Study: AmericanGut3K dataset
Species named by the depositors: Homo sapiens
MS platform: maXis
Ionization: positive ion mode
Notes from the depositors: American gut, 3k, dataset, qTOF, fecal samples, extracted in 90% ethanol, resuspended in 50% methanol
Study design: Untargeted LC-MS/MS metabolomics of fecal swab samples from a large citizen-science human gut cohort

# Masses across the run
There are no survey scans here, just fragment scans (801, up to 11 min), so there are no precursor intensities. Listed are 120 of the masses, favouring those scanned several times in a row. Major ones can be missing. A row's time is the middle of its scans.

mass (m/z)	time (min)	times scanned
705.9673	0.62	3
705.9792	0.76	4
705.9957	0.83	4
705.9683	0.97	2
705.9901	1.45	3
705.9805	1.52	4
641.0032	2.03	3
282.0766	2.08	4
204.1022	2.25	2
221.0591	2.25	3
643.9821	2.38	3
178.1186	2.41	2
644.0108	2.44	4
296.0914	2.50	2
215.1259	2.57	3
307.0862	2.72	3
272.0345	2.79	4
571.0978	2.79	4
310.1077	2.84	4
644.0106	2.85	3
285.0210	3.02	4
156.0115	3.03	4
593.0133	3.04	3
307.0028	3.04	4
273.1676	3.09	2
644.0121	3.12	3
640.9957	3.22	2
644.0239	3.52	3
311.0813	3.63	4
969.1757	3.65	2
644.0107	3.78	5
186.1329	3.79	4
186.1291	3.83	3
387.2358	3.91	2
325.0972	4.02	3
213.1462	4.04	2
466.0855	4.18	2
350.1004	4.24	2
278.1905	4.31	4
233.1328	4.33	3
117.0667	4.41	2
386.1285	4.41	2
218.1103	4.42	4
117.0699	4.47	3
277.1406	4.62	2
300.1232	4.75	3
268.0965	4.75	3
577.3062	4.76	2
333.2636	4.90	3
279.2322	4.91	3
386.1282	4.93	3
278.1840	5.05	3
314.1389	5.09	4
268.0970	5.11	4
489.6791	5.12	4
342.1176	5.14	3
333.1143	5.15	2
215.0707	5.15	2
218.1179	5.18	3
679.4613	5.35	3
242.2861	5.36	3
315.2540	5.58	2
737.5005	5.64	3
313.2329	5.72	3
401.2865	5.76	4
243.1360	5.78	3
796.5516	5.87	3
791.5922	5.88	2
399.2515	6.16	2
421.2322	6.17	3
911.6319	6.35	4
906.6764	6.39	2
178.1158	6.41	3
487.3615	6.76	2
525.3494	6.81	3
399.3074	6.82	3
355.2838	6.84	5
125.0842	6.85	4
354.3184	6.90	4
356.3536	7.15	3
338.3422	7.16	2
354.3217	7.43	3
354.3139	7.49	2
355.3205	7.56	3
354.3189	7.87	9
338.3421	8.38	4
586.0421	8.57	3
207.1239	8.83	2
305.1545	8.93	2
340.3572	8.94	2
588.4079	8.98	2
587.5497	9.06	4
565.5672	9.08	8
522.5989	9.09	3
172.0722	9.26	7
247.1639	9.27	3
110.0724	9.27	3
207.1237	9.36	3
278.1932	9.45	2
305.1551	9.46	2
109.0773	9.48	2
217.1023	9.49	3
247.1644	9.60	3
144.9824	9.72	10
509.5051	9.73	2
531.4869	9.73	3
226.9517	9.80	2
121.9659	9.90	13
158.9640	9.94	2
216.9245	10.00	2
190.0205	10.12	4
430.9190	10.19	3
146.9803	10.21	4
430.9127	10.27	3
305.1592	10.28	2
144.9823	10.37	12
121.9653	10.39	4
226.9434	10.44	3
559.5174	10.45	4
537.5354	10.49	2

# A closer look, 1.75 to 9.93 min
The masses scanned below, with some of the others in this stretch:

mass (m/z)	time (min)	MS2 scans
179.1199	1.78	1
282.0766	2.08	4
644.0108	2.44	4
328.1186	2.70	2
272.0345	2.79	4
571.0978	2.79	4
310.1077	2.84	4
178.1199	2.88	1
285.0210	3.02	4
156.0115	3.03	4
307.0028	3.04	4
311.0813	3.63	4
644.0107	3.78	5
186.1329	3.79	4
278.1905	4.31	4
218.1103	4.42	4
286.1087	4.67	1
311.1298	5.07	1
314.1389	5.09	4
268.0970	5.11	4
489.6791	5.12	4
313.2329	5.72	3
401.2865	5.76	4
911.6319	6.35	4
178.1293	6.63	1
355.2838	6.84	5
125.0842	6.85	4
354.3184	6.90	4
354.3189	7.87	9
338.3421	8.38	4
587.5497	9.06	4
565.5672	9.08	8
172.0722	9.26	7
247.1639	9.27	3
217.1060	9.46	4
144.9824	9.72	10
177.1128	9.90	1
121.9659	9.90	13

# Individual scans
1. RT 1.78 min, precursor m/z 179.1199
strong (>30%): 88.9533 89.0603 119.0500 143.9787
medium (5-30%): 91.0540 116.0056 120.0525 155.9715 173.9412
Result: No formula scored well. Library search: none.

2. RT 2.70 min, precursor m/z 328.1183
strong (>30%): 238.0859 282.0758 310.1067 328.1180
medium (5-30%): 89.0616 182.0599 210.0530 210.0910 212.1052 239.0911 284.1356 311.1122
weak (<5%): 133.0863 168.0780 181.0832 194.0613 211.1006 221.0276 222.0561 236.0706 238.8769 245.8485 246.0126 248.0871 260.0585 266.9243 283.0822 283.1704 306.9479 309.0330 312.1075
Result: C18H18NO5+; most likely C18H17NO5 as [M+H]+. No structure assigned.
Fragment ions:
182.0599: C12H8NO+ loss of C6H10O4
210.0530: C10H10O5+•
210.0910: C14H12NO+ loss of C4H6O4
212.1052: C14H14NO+ loss of C4H4O4
236.0706: C15H10NO2+ loss of C3H8O3
238.0859: C15H12NO2+ loss of C3H6O3
282.0758: C16H12NO4+ loss of C2H6O
310.1067: C18H16NO4+ loss of H2O
328.1180: C18H18NO5+ (precursor)

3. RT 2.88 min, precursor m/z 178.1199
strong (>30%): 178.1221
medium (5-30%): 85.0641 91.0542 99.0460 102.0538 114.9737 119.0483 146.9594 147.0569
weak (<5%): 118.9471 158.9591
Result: Ion formula C11H16NO+; adduct and structure open.
Fragment ions:
85.0641: C5H9O+ loss of C6H7N
91.0542: C7H7+ loss of C4H9NO
119.0483: C8H7O+ loss of C3H9N
178.1221: C11H16NO+ (precursor)

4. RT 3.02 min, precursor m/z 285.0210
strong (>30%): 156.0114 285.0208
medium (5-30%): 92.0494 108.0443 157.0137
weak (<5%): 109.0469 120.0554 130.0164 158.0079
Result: [M+H]+ of C10H9ClN4O2S: Sulfachloropyridazine, Nc1ccc(S(=O)(=O)Nc2ccc(Cl)nn2)cc1.
Candidates for C10H9ClN4O2S [M+H]+, with the chance of each:
Sulfachloropyridazine, Nc1ccc(S(=O)(=O)Nc2ccc(Cl)nn2)cc1 (0.91)
Sulfaclozine, Nc1ccc(S(=O)(=O)Nc2cncc(Cl)n2)cc1 (0.04)
other (0.05)
Fragment ions:
92.0494: C6H6N+ (piece *c1ccc(N)cc1)
108.0443: C6H6NO+ loss of C4H4ClN3OS
156.0114: C6H6NO2S+ (piece *S(=O)(=O)c1ccc(N)cc1)
285.0208: C10H10ClN4O2S+ (precursor)

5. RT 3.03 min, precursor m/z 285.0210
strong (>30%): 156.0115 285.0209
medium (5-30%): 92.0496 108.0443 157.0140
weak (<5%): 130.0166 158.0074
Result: [M+H]+ of C10H9ClN4O2S: Sulfachloropyridazine, Nc1ccc(S(=O)(=O)Nc2ccc(Cl)nn2)cc1. Likely class: Benzene and substituted derivatives.
Candidates for C10H9ClN4O2S [M+H]+, with the chance of each:
Sulfachloropyridazine, Nc1ccc(S(=O)(=O)Nc2ccc(Cl)nn2)cc1 (0.91)
Sulfaclozine, Nc1ccc(S(=O)(=O)Nc2cncc(Cl)n2)cc1 (0.04)
other (0.05)
Fragment ions:
92.0496: C6H6N+ (piece *c1ccc(N)cc1)
108.0443: C6H6NO+ loss of C4H4ClN3OS
156.0115: C6H6NO2S+ (piece *S(=O)(=O)c1ccc(N)cc1)
285.0209: C10H10ClN4O2S+ (precursor)

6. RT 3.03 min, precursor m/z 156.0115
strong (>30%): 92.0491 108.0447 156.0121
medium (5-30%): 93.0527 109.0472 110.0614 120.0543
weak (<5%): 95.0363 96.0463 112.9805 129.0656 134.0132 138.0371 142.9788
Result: [M+H-H2O]+ of C6H7NO3S, probably Sulfanilic acid, Nc1ccc(S(=O)(=O)O)cc1.
Candidates for C6H7NO3S [M+H-H2O]+, with the chance of each:
Sulfanilic acid, Nc1ccc(S(=O)(=O)O)cc1 (0.86)
other (0.14)
Fragment ions:
92.0491: C6H6N+ (piece *c1ccc(N)cc1)
108.0447: C6H6NO+ loss of OS
156.0121: C6H6NO2S+ (precursor)

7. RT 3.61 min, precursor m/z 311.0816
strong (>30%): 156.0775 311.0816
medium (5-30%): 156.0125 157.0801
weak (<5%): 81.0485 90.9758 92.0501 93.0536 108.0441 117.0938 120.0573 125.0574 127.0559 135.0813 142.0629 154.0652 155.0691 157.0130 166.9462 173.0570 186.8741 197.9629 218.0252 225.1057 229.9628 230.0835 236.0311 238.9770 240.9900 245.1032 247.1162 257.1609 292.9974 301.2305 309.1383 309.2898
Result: Ion formula C12H15N4O4S+; adduct and structure open.
Fragment ions:
92.0501: C6H6N+
108.0441: C6H6NO+
155.0691: C8H11O3+ loss of C4H4N4OS
245.1032: C12H13N4O2+ loss of H2O2S
311.0816: C12H15N4O4S+ (precursor)

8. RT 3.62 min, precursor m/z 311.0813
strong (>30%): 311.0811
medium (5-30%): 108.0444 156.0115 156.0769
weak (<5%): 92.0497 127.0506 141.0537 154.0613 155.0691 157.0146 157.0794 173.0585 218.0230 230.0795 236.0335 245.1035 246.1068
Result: Putatively Sulfadimethoxine (C12H14N4O4S, [M+H]+): COc1cc(NS(=O)(=O)c2ccc(N)cc2)nc(OC)n1 The isomer Sulfadoxine (COc1ncnc(NS(=O)(=O)c2ccc(N)cc2)c1OC) fits about as well.
Fragment ions:
92.0497: C6H6N+
108.0444: C6H6NO+
127.0506: C5H7N2O2+ loss of C7H8N2O2S
154.0613: C6H8N3O2+ loss of C6H7NO2S
155.0691: C8H11O3+ loss of C4H4N4OS
156.0115: C6H6NO2S+ loss of C6H9N3O2
156.0769: C6H10N3O2+ loss of C6H5NO2S
218.0230: C6H8N3O4S+ loss of C6H7N
245.1035: C12H13N4O2+ loss of H2O2S
311.0811: C12H15N4O4S+ (precursor)

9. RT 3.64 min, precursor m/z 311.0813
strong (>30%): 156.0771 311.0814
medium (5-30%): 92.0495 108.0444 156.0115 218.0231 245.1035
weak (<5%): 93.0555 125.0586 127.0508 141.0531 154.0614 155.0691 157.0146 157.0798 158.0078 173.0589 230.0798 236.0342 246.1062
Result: Neutral formula C12H14N4O4S ([M+H]+); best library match Sulfadimethoxine, SMILES COc1cc(NS(=O)(=O)c2ccc(N)cc2)nc(OC)n1. Ambiguous: Sulfadoxine (COc1ncnc(NS(=O)(=O)c2ccc(N)cc2)c1OC) fits too. Compound class: Benzenoids > Benzene and substituted derivatives.
Fragment ions:
92.0495: C6H6N+
108.0444: C6H6NO+
127.0508: C5H7N2O2+ loss of C7H8N2O2S
154.0614: C6H8N3O2+ loss of C6H7NO2S
155.0691: C8H11O3+ loss of C4H4N4OS
156.0115: C6H6NO2S+ loss of C6H9N3O2
156.0771: C6H10N3O2+ loss of C6H5NO2S
218.0231: C6H8N3O4S+ loss of C6H7N
245.1035: C12H13N4O2+ loss of H2O2S
311.0814: C12H15N4O4S+ (precursor)

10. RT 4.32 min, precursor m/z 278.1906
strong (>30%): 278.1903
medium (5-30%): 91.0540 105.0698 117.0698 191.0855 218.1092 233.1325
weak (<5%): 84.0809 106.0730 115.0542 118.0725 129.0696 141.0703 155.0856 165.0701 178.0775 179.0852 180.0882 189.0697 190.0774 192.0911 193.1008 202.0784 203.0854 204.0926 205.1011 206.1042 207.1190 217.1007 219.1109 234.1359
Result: Ion formula C20H24N+; adduct and structure open. Likely class: Dibenzocycloheptenes.
Fragment ions:
84.0809: C5H10N+ loss of C15H14
91.0540: C7H7+ loss of C13H17N
105.0698: C8H9+ loss of C12H15N
115.0542: C9H7+ loss of C11H17N
117.0698: C9H9+ loss of C11H15N
129.0696: C10H9+ loss of C10H15N
155.0856: C12H11+ loss of C8H13N
178.0775: C14H10+•
179.0852: C14H11+ loss of C6H13N
191.0855: C15H11+ loss of C5H13N
193.1008: C15H13+ loss of C5H11N
204.0926: C16H12+•
205.1011: C16H13+ loss of C4H11N
218.1092: C17H14+•
233.1325: C18H17+ loss of C2H7N
278.1903: C20H24N+ (precursor)

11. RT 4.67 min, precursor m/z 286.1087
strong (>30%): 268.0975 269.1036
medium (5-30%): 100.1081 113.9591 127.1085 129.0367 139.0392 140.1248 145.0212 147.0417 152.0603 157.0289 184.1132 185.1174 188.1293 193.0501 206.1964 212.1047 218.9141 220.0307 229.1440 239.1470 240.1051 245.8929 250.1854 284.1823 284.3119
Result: Ion formula probably C16H16NO4+.
Candidates for C16H15NO4 [M+H]+, with the chance of each:
Coumarin 343, O=C(O)c1cc2cc3c4c(c2oc1=O)CCCN4CCC3 (0.47)
other (0.53)
Fragment ions:
139.0392: C7H7O3+ loss of C9H9NO
193.0501: C10H9O4+ loss of C6H7N
268.0975: C16H14NO3+ loss of H2O
269.1036: C16H15NO3+•

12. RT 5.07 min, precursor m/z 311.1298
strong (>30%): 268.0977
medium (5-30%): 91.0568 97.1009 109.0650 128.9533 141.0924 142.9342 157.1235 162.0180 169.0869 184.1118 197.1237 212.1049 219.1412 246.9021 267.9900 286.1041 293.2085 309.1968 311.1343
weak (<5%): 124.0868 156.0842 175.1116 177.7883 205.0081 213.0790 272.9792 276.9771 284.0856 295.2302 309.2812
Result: Low-mass fragments fit 109.0650 C7H9O+, 97.1009 C7H13+. No formula scored well. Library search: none.

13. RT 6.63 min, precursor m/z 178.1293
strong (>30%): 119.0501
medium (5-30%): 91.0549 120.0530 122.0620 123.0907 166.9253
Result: No formula scored well. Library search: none.

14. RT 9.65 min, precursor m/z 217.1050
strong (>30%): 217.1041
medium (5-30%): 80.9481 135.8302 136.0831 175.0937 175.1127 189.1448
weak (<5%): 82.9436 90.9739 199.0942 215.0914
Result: Mass differences fit H2O to 199.0942, C2H2O to 175.0937. No formula scored well. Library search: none.

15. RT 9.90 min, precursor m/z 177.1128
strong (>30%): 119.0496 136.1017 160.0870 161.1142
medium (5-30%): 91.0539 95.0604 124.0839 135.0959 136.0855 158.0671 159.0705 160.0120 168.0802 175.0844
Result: Ion formula probably C9H13N4+. This spectrum alone may not be enough to confirm it.

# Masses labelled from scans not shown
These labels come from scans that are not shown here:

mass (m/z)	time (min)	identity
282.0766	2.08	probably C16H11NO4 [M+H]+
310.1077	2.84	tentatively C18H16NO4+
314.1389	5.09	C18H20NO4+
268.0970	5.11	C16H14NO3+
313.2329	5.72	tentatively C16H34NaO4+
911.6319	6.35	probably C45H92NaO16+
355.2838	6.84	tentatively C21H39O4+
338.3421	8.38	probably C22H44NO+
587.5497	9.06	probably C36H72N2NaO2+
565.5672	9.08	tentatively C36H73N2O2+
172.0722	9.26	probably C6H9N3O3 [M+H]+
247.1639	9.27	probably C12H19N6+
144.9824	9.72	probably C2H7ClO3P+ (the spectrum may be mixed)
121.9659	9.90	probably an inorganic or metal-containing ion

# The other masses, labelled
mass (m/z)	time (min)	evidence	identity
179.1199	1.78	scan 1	no label
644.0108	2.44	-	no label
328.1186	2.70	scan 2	probably C18H17NO5 [M+H]+
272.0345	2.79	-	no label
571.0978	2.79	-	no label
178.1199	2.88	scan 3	C11H16NO+
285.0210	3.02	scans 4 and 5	Sulfachloropyridazine, C10H9ClN4O2S [M+H]+, often an added standard
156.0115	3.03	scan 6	likely Sulfanilic acid, C6H7NO3S [M+H-H2O]+, usually a lab contaminant
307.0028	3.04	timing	probably [M+Na]+ of the molecule that gives 285.0210 (Sulfachloropyridazine), often an added standard
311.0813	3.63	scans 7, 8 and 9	putatively Sulfadimethoxine or an isomer, C12H14N4O4S [M+H]+, often an added standard
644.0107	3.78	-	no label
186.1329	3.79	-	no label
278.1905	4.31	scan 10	C20H24N+
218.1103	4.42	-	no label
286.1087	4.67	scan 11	tentatively C16H16NO4+
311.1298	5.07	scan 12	no label
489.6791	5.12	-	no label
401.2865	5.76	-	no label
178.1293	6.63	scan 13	no label
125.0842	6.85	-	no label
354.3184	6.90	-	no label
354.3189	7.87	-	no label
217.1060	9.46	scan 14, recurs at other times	no label (perhaps background, or a peak's tail)
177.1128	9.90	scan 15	tentatively C9H13N4+

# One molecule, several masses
- At 3.02 min, 2 masses probably come from one molecule, Sulfachloropyridazine (C10H9ClN4O2S), often an added standard: 285.0210 [M+H]+ and 307.0028 [M+Na]+.